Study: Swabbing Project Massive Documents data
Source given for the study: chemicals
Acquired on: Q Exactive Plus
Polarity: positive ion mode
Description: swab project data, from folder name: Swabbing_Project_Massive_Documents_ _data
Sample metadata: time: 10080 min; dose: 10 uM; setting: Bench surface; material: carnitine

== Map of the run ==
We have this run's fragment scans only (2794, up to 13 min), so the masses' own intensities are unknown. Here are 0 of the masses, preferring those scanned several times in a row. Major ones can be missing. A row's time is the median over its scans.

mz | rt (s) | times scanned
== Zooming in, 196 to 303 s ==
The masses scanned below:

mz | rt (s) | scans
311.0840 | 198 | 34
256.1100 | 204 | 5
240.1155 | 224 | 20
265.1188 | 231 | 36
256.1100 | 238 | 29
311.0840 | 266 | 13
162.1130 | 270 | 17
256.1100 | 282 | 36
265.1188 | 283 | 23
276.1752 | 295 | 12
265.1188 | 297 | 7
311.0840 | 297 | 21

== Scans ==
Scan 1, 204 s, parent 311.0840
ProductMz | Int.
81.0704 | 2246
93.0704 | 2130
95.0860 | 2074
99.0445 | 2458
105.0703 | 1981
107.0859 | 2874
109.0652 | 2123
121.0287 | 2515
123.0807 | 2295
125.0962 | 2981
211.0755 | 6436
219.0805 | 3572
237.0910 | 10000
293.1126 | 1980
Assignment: By mass alone: 107.0859 C8H11+, 105.0703 C8H9+, 95.0860 C7H11+, 93.0704 C7H9+, 81.0704 C6H9+. Tentative formulas, best first: C18H16O3P+ 0.43; C19H16ClO2+ 0.42. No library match.

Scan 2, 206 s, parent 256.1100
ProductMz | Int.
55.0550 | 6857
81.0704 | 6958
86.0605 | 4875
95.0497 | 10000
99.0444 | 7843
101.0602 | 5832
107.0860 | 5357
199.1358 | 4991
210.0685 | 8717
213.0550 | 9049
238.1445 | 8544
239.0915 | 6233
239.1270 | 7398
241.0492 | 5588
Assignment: Likely formula C13H18ClNO2 ([M+H]+, ion C13H19ClNO2+). A better scan would help confirm this. Confidence 0.74.
Peak assignments:
- 213.0550 C10H12ClNO2+•
- 210.0685 C11H13ClNO+
- 107.0860 C8H11+
- 101.0602 C5H9O2+
- 99.0444 C5H7O2+
- 95.0497 C6H7O+
- 86.0605 C4H8NO+
- 81.0704 C6H9+
- 55.0550 C4H7+
Possible structures for C13H18ClNO2 [M+H]+ (probability):
- hydroxybupropion, CC(NC(C)(C)CO)C(=O)c1cccc(Cl)c1 (0.10)
- Radafaxine, CC1NC(C)(C)COC1(O)c1cccc(Cl)c1 (0.09)
- none of these (0.81)

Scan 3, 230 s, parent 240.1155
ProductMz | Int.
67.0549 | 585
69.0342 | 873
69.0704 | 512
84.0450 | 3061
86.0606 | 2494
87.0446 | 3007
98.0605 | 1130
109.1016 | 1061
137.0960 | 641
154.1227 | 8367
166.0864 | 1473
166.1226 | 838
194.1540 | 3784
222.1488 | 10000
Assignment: By mass alone: 109.1016 C8H13+, 86.0606 C4H8NO+, 84.0450 C4H6NO+, 69.0704 C5H9+, 69.0342 C4H5O+, 67.0549 C5H7+. Commonly read as 84.0450 (glutamate or glutamine fragment), though other structures fit. Formula: undetermined. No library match.

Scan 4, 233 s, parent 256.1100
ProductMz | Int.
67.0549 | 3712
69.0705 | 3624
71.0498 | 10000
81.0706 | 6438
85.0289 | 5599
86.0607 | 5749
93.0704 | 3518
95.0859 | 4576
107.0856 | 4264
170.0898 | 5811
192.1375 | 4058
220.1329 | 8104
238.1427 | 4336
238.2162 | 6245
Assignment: Neutral losses: HCl to 220.1329. By mass alone: 107.0856 C8H11+, 95.0859 C7H11+, 93.0704 C7H9+, 86.0607 C4H8NO+, 85.0289 C4H5O2+, 81.0706 C6H9+, 71.0498 C4H7O+, 69.0705 C5H9+, 67.0549 C5H7+. Tentative formulas, best first: C13H19ClNO2+ 0.30. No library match.

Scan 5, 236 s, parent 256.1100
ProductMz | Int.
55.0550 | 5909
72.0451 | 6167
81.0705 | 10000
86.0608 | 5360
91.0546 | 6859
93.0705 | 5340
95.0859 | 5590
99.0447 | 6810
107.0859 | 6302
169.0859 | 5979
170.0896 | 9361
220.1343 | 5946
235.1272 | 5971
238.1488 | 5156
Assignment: Tentative composition C13H19ClNO2+. The call may need more than this one scan. Confidence 0.56.
Peak assignments:
- 220.1343 C13H18NO2+
- 107.0859 C8H11+
- 99.0447 C5H7O2+
- 95.0859 C7H11+
- 93.0705 C7H9+
- 91.0546 C7H7+
- 86.0608 C4H8NO+
- 81.0705 C6H9+
- 72.0451 C3H6NO+
- 55.0550 C4H7+
Possible structures for C13H18ClNO2 [M+H]+ (probability):
- Radafaxine, CC1NC(C)(C)COC1(O)c1cccc(Cl)c1 (0.14)
- hydroxybupropion, CC(NC(C)(C)CO)C(=O)c1cccc(Cl)c1 (0.03)
- none of these (0.83)

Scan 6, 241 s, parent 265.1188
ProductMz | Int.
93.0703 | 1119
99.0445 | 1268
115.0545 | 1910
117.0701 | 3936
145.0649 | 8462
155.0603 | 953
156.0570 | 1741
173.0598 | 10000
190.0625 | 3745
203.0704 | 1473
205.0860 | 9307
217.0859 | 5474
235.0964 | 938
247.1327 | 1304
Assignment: Likely formula C13H16N2O4 ([M+H]+, ion C13H17N2O4+). Confidence 0.74.
Peak assignments:
- 205.0860 C12H13O3+
- 203.0704 C12H11O3+
- 190.0625 C11H10O3+•
- 173.0598 C11H9O2+
- 156.0570 C11H8O+•
- 155.0603 C10H7N2+
- 145.0649 C10H9O+
- 117.0701 C9H9+
- 115.0545 C9H7+
- 99.0445 C5H7O2+
- 93.0703 C7H9+

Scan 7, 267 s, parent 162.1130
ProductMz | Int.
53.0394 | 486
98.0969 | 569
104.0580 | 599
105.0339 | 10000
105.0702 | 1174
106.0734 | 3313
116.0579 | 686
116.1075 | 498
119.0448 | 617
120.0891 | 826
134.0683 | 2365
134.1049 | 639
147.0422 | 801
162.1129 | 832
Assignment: The ion is C7H16NO3+. A better scan would help confirm this. Much of the strong signal is not assigned to this ion.

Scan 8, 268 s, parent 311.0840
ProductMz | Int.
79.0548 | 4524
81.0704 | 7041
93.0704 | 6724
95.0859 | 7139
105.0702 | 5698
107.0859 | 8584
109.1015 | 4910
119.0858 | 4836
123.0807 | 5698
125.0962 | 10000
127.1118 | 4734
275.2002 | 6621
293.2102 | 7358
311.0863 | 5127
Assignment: By mass alone: 119.0858 C9H11+, 109.1015 C8H13+, 107.0859 C8H11+, 105.0702 C8H9+, 95.0859 C7H11+, 93.0704 C7H9+, 81.0704 C6H9+, 79.0548 C6H7+. Formula: undetermined. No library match.

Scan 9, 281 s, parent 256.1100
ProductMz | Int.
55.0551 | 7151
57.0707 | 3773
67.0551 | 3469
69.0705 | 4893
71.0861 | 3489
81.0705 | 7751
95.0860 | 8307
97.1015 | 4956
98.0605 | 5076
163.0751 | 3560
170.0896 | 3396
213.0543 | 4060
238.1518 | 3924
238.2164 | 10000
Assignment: Likely formula C13H18ClNO2 ([M+H]+, ion C13H19ClNO2+). A better scan would help confirm this. Confidence 0.74.
Peak assignments:
- 213.0543 C10H12ClNO2+•
- 163.0751 C10H11O2+
- 98.0605 C5H8NO+
- 97.1015 C7H13+
- 95.0860 C7H11+
- 81.0705 C6H9+
- 71.0861 C5H11+
- 69.0705 C5H9+
- 67.0551 C5H7+
- 57.0707 C4H9+
- 55.0551 C4H7+

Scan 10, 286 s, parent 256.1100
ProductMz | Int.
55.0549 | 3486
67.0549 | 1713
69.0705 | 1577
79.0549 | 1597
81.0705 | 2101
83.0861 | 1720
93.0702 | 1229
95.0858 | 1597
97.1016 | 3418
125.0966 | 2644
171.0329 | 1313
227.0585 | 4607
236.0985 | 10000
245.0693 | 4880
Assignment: Tentative composition C13H19ClNO2+. A better scan would help confirm this. Confidence 0.79.
Peak assignments:
- 125.0966 C8H13O+
- 97.1016 C7H13+
- 95.0858 C7H11+
- 93.0702 C7H9+
- 83.0861 C6H11+
- 81.0705 C6H9+
- 79.0549 C6H7+
- 69.0705 C5H9+
- 67.0549 C5H7+
- 55.0549 C4H7+

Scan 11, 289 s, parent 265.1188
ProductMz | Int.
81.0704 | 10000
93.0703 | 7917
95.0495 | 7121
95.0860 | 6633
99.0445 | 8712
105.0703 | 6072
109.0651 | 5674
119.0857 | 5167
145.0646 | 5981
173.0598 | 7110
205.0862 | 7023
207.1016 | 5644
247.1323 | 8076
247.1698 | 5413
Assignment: [M+H]+ of C13H16N2O4, probably Phenylacetylglutamine, NC(=O)CCC(NC(=O)Cc1ccccc1)C(=O)O. Confidence 0.75. Likely class: Carboxylic acids and derivatives. A better scan would help confirm this.
Peak assignments:
- 207.1016 C12H15O3+
- 205.0862 C12H13O3+
- 173.0598 C11H9O2+
- 145.0646 C10H9O+
- 119.0857 C9H11+
- 109.0651 C7H9O+
- 105.0703 C8H9+
- 99.0445 C5H7O2+
- 95.0860 C7H11+
- 95.0495 C6H7O+
- 93.0703 C7H9+ (*Cc1ccccc1)
- 81.0704 C6H9+
Possible structures for C13H16N2O4 [M+H]+ (probability):
- Phenylacetylglutamine, NC(=O)CCC(NC(=O)Cc1ccccc1)C(=O)O (0.75)
- 2-amino-5-oxo-5-[(2-phenylacetyl)amino]pentanoic acid, NC(CCC(=O)NC(=O)Cc1ccccc1)C(=O)O (0.03)
- none of these (0.22)

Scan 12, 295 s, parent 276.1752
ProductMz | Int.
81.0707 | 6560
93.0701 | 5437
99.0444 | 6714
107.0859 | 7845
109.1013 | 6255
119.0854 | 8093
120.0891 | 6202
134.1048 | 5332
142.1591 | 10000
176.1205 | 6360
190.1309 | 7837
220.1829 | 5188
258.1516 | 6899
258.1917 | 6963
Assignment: Tentative composition C20H22N+. A better scan would help confirm this.

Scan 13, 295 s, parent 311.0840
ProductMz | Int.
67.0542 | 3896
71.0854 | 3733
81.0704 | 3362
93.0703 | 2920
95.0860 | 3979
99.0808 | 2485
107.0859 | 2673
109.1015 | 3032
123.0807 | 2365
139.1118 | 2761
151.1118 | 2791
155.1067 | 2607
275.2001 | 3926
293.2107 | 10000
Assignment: Tentative composition C12H15N4O4S+. A better scan would help confirm this. Confidence 0.68.
Peak assignments:
- 155.1067 C9H15O2+
- 151.1118 C10H15O+
- 139.1118 C9H15O+
- 123.0807 C8H11O+
- 109.1015 C8H13+
- 107.0859 C8H11+
- 99.0808 C6H11O+
- 95.0860 C7H11+
- 93.0703 C7H9+
- 81.0704 C6H9+
- 71.0854 C5H11+
- 67.0542 C5H7+

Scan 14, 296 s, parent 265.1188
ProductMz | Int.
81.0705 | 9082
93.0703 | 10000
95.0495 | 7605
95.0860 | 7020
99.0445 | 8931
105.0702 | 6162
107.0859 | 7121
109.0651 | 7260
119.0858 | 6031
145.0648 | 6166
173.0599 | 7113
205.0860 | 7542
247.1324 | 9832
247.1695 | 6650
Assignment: [M+H]+ of C13H16N2O4, probably Phenylacetylglutamine, NC(=O)CCC(NC(=O)Cc1ccccc1)C(=O)O. Confidence 0.75. Likely class: Carboxylic acids and derivatives. A better scan would help confirm this.
Peak assignments:
- 205.0860 C12H13O3+
- 173.0599 C11H9O2+
- 145.0648 C10H9O+
- 119.0858 C9H11+
- 109.0651 C7H9O+
- 107.0859 C8H11+
- 105.0702 C8H9+
- 99.0445 C5H7O2+
- 95.0860 C7H11+
- 95.0495 C6H7O+
- 93.0703 C7H9+ (*Cc1ccccc1)
- 81.0705 C6H9+
Possible structures for C13H16N2O4 [M+H]+ (probability):
- Phenylacetylglutamine, NC(=O)CCC(NC(=O)Cc1ccccc1)C(=O)O (0.75)
- none of these (0.25)

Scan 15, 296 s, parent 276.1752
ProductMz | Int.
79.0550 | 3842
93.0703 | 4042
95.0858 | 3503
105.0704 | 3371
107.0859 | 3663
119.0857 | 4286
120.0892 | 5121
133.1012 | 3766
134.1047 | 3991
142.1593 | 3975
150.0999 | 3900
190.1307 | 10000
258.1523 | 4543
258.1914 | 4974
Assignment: Tentative composition C20H22N+. A better scan would help confirm this.

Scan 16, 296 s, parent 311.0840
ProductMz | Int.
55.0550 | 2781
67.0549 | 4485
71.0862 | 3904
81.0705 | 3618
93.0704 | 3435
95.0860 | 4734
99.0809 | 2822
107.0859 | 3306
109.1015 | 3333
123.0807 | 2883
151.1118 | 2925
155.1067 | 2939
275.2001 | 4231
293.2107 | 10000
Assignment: Tentative composition C12H15N4O4S+. A better scan would help confirm this. Confidence 0.62.
Peak assignments:
- 155.1067 C9H15O2+
- 151.1118 C10H15O+
- 123.0807 C8H11O+
- 109.1015 C8H13+
- 107.0859 C8H11+
- 99.0809 C6H11O+
- 95.0860 C7H11+
- 93.0704 C7H9+
- 81.0705 C6H9+
- 71.0862 C5H11+
- 67.0549 C5H7+
- 55.0550 C4H7+
Possible structures for C12H14N4O4S [M+H]+ (probability):
- Sulfadimethoxine, COc1cc(NS(=O)(=O)c2ccc(N)cc2)nc(OC)n1 (0.24)
- Sulfadoxine, COc1ncnc(NS(=O)(=O)c2ccc(N)cc2)c1OC (0.05)
- none of these (0.71)

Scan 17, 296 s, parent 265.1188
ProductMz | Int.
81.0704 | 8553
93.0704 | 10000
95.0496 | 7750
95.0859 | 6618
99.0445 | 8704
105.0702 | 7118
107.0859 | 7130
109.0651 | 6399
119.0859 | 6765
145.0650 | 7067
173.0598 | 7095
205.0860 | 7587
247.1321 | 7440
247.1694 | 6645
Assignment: [M+H]+ of C13H16N2O4, probably Phenylacetylglutamine, NC(=O)CCC(NC(=O)Cc1ccccc1)C(=O)O. Confidence 0.73. Likely class: Carboxylic acids and derivatives. A better scan would help confirm this.
Peak assignments:
- 205.0860 C12H13O3+
- 173.0598 C11H9O2+
- 145.0650 C10H9O+
- 119.0859 C9H11+
- 109.0651 C7H9O+
- 107.0859 C8H11+
- 105.0702 C8H9+
- 99.0445 C5H7O2+
- 95.0859 C7H11+
- 95.0496 C6H7O+
- 93.0704 C7H9+ (*Cc1ccccc1)
- 81.0704 C6H9+
Possible structures for C13H16N2O4 [M+H]+ (probability):
- Phenylacetylglutamine, NC(=O)CCC(NC(=O)Cc1ccccc1)C(=O)O (0.73)
- none of these (0.27)

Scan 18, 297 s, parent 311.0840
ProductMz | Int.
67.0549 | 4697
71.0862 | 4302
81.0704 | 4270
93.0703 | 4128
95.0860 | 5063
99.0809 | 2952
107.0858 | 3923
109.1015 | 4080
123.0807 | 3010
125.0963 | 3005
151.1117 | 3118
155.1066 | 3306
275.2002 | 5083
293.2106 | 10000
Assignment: Tentative composition C12H15N4O4S+. A better scan would help confirm this. Confidence 0.66.
Peak assignments:
- 155.1066 C9H15O2+
- 151.1117 C10H15O+
- 125.0963 C8H13O+
- 123.0807 C8H11O+
- 109.1015 C8H13+
- 107.0858 C8H11+
- 99.0809 C6H11O+
- 95.0860 C7H11+
- 93.0703 C7H9+
- 81.0704 C6H9+
- 71.0862 C5H11+
- 67.0549 C5H7+

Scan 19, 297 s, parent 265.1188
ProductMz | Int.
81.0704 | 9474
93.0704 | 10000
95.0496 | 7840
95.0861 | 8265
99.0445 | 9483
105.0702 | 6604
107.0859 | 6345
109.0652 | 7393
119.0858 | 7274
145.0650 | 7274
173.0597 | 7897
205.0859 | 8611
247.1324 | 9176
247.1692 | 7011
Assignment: [M+H]+ of C13H16N2O4, probably Phenylacetylglutamine, NC(=O)CCC(NC(=O)Cc1ccccc1)C(=O)O. Confidence 0.73. Likely class: Carboxylic acids and derivatives. A better scan would help confirm this.
Peak assignments:
- 205.0859 C12H13O3+
- 173.0597 C11H9O2+
- 145.0650 C10H9O+
- 119.0858 C9H11+
- 109.0652 C7H9O+
- 107.0859 C8H11+
- 105.0702 C8H9+
- 99.0445 C5H7O2+
- 95.0861 C7H11+
- 95.0496 C6H7O+
- 93.0704 C7H9+ (*Cc1ccccc1)
- 81.0704 C6H9+
Possible structures for C13H16N2O4 [M+H]+ (probability):
- Phenylacetylglutamine, NC(=O)CCC(NC(=O)Cc1ccccc1)C(=O)O (0.73)
- none of these (0.27)

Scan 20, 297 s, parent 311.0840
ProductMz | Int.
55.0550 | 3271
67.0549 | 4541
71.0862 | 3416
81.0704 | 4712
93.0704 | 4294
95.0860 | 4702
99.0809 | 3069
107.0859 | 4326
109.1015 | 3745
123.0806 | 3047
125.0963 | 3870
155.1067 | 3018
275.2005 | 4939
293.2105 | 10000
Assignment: Tentative composition C12H15N4O4S+. A better scan would help confirm this. Confidence 0.62.
Peak assignments:
- 155.1067 C9H15O2+
- 125.0963 C8H13O+
- 123.0806 C8H11O+
- 109.1015 C8H13+
- 107.0859 C8H11+
- 99.0809 C6H11O+
- 95.0860 C7H11+
- 93.0704 C7H9+
- 81.0704 C6H9+
- 71.0862 C5H11+
- 67.0549 C5H7+
- 55.0550 C4H7+
Possible structures for C12H14N4O4S [M+H]+ (probability):
- Sulfadimethoxine, COc1cc(NS(=O)(=O)c2ccc(N)cc2)nc(OC)n1 (0.24)
- Sulfadoxine, COc1ncnc(NS(=O)(=O)c2ccc(N)cc2)c1OC (0.05)
- none of these (0.71)

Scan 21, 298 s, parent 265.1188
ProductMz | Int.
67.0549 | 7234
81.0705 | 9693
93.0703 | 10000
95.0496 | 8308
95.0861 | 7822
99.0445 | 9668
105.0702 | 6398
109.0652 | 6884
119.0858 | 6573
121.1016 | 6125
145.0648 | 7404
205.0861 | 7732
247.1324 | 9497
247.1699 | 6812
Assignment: [M+H]+ of C13H16N2O4, probably Phenylacetylglutamine, NC(=O)CCC(NC(=O)Cc1ccccc1)C(=O)O. Confidence 0.73. Likely class: Carboxylic acids and derivatives. A better scan would help confirm this.
Peak assignments:
- 205.0861 C12H13O3+
- 145.0648 C10H9O+
- 119.0858 C9H11+
- 109.0652 C7H9O+
- 105.0702 C8H9+
- 99.0445 C5H7O2+
- 95.0861 C7H11+
- 95.0496 C6H7O+
- 93.0703 C7H9+ (*Cc1ccccc1)
- 81.0705 C6H9+
- 67.0549 C5H7+
Possible structures for C13H16N2O4 [M+H]+ (probability):
- Phenylacetylglutamine, NC(=O)CCC(NC(=O)Cc1ccccc1)C(=O)O (0.73)
- none of these (0.27)

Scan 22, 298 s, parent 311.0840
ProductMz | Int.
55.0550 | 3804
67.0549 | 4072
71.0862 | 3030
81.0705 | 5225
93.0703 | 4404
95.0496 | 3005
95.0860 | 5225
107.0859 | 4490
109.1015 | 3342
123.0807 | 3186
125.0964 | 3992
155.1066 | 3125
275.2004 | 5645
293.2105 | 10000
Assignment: Tentative composition C12H15N4O4S+. A better scan would help confirm this. Confidence 0.57.
Peak assignments:
- 155.1066 C9H15O2+
- 125.0964 C8H13O+
- 123.0807 C8H11O+
- 109.1015 C8H13+
- 107.0859 C8H11+
- 95.0860 C7H11+
- 95.0496 C6H7O+
- 93.0703 C7H9+
- 81.0705 C6H9+
- 71.0862 C5H11+
- 67.0549 C5H7+
- 55.0550 C4H7+
Possible structures for C12H14N4O4S [M+H]+ (probability):
- Sulfadimethoxine, COc1cc(NS(=O)(=O)c2ccc(N)cc2)nc(OC)n1 (0.24)
- Sulfadoxine, COc1ncnc(NS(=O)(=O)c2ccc(N)cc2)c1OC (0.05)
- none of these (0.71)

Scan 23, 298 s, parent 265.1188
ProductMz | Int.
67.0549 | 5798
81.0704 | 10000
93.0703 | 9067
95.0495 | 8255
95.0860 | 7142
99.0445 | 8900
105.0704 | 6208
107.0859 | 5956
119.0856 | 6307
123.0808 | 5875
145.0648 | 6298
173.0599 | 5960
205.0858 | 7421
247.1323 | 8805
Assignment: [M+H]+ of C13H16N2O4, probably Phenylacetylglutamine, NC(=O)CCC(NC(=O)Cc1ccccc1)C(=O)O. Confidence 0.74. Likely class: Carboxylic acids and derivatives. A better scan would help confirm this.
Peak assignments:
- 205.0858 C12H13O3+
- 173.0599 C11H9O2+
- 145.0648 C10H9O+
- 123.0808 C8H11O+
- 119.0856 C9H11+
- 107.0859 C8H11+
- 105.0704 C8H9+
- 99.0445 C5H7O2+
- 95.0860 C7H11+
- 95.0495 C6H7O+
- 93.0703 C7H9+ (*Cc1ccccc1)
- 81.0704 C6H9+
- 67.0549 C5H7+
Possible structures for C13H16N2O4 [M+H]+ (probability):
- Phenylacetylglutamine, NC(=O)CCC(NC(=O)Cc1ccccc1)C(=O)O (0.74)
- none of these (0.26)

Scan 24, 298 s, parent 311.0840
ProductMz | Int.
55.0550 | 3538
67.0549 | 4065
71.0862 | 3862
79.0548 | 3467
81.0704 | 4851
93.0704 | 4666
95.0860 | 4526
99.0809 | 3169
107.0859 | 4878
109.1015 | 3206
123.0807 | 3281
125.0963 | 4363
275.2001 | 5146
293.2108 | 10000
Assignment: By mass alone: 109.1015 C8H13+, 107.0859 C8H11+, 95.0860 C7H11+, 93.0704 C7H9+, 81.0704 C6H9+, 79.0548 C6H7+, 71.0862 C5H11+, 67.0549 C5H7+, 55.0550 C4H7+. Formula: undetermined. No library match.

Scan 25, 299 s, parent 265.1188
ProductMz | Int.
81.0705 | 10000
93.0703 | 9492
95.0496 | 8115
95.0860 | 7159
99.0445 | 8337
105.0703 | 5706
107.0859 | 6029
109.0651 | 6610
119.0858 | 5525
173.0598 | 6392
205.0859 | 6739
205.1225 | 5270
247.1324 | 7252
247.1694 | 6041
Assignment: [M+H]+ of C13H16N2O4, probably Phenylacetylglutamine, NC(=O)CCC(NC(=O)Cc1ccccc1)C(=O)O. Confidence 0.73. Likely class: Carboxylic acids and derivatives. A better scan would help confirm this.
Peak assignments:
- 205.0859 C12H13O3+
- 173.0598 C11H9O2+
- 119.0858 C9H11+
- 109.0651 C7H9O+
- 107.0859 C8H11+
- 105.0703 C8H9+
- 99.0445 C5H7O2+
- 95.0860 C7H11+
- 95.0496 C6H7O+
- 93.0703 C7H9+ (*Cc1ccccc1)
- 81.0705 C6H9+
Possible structures for C13H16N2O4 [M+H]+ (probability):
- Phenylacetylglutamine, NC(=O)CCC(NC(=O)Cc1ccccc1)C(=O)O (0.73)
- none of these (0.27)

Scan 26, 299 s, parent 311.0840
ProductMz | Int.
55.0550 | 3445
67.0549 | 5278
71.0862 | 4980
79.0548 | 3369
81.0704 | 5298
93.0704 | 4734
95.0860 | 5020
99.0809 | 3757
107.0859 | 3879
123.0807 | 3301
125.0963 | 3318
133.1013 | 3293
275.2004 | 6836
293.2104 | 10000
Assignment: By mass alone: 107.0859 C8H11+, 95.0860 C7H11+, 93.0704 C7H9+, 81.0704 C6H9+, 79.0548 C6H7+, 71.0862 C5H11+, 67.0549 C5H7+, 55.0550 C4H7+. Formula: undetermined. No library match.

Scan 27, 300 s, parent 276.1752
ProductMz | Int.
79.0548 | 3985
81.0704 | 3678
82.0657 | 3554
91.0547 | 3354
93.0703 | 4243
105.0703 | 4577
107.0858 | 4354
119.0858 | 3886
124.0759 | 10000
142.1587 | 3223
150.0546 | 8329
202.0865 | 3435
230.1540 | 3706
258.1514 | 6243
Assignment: Tentative composition C20H22N+. A better scan would help confirm this.

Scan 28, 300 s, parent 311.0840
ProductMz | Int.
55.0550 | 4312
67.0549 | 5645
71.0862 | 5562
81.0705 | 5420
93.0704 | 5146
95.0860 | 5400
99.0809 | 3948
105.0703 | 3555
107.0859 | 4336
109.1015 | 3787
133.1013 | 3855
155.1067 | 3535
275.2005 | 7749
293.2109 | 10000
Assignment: By mass alone: 109.1015 C8H13+, 107.0859 C8H11+, 105.0703 C8H9+, 95.0860 C7H11+, 93.0704 C7H9+, 81.0705 C6H9+, 71.0862 C5H11+, 67.0549 C5H7+, 55.0550 C4H7+. Formula: undetermined. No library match.

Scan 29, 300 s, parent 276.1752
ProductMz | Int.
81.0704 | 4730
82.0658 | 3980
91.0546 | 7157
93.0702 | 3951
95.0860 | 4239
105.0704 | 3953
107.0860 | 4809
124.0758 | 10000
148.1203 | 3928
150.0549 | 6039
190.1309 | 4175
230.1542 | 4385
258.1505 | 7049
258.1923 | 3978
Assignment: Tentative composition C20H22N+. A better scan would help confirm this.

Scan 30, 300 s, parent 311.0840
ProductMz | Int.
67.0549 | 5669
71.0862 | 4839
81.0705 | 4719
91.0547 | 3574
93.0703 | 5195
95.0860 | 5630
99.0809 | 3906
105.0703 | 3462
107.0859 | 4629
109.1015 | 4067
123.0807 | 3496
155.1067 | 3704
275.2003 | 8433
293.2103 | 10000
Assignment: Tentative composition C12H15N4O4S+. A better scan would help confirm this. Confidence 0.57.
Peak assignments:
- 155.1067 C9H15O2+
- 123.0807 C8H11O+
- 109.1015 C8H13+
- 107.0859 C8H11+
- 105.0703 C8H9+
- 99.0809 C6H11O+
- 95.0860 C7H11+
- 93.0703 C7H9+
- 91.0547 C7H7+
- 81.0705 C6H9+
- 71.0862 C5H11+
- 67.0549 C5H7+
Possible structures for C12H14N4O4S [M+H]+ (probability):
- Sulfadimethoxine, COc1cc(NS(=O)(=O)c2ccc(N)cc2)nc(OC)n1 (0.24)
- Sulfadoxine, COc1ncnc(NS(=O)(=O)c2ccc(N)cc2)c1OC (0.05)
- none of these (0.71)

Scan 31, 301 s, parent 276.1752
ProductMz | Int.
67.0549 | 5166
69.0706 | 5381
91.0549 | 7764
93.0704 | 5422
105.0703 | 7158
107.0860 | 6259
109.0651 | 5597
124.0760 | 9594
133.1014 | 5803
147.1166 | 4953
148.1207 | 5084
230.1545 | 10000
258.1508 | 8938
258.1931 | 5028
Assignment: Tentative composition C20H22N+. A better scan would help confirm this.

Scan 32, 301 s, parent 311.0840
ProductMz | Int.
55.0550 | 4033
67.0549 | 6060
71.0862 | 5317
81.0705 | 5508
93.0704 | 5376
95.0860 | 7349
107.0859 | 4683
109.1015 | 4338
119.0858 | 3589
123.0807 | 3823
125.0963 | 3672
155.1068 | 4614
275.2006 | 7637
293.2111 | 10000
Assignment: Tentative composition C12H15N4O4S+. A better scan would help confirm this. Confidence 0.63.
Peak assignments:
- 155.1068 C9H15O2+
- 125.0963 C8H13O+
- 123.0807 C8H11O+
- 119.0858 C9H11+
- 109.1015 C8H13+
- 107.0859 C8H11+
- 95.0860 C7H11+
- 93.0704 C7H9+
- 81.0705 C6H9+
- 71.0862 C5H11+
- 67.0549 C5H7+
- 55.0550 C4H7+
Possible structures for C12H14N4O4S [M+H]+ (probability):
- Sulfadimethoxine, COc1cc(NS(=O)(=O)c2ccc(N)cc2)nc(OC)n1 (0.24)
- Sulfadoxine, COc1ncnc(NS(=O)(=O)c2ccc(N)cc2)c1OC (0.05)
- none of these (0.71)

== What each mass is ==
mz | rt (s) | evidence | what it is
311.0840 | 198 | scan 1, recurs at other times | unknown (perhaps background, or a peak's tail)
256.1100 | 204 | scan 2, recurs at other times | probably C13H18ClNO2 [M+H]+ (perhaps background, or a peak's tail)
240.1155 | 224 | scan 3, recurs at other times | unknown (perhaps background, or a peak's tail)
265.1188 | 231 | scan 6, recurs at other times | probably C13H16N2O4 [M+H]+ (perhaps background, or a peak's tail)
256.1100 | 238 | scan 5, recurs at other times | tentatively C13H19ClNO2+ (perhaps background, or a peak's tail)
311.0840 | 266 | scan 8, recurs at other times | unknown (perhaps background, or a peak's tail)
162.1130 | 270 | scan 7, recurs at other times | probably C7H16NO3+ (the spectrum may be mixed) (perhaps background, or a peak's tail)
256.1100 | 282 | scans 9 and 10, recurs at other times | probably C13H18ClNO2 [M+H]+ (perhaps background, or a peak's tail)
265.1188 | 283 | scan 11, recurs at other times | likely Phenylacetylglutamine, C13H16N2O4 [M+H]+ (perhaps background, or a peak's tail)
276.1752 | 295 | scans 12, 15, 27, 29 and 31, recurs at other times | tentatively C20H22N+ (perhaps background, or a peak's tail)
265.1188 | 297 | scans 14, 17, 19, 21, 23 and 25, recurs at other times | likely Phenylacetylglutamine, C13H16N2O4 [M+H]+ (perhaps background, or a peak's tail)
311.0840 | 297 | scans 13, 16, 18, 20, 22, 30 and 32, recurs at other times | tentatively C12H15N4O4S+ (perhaps background, or a peak's tail)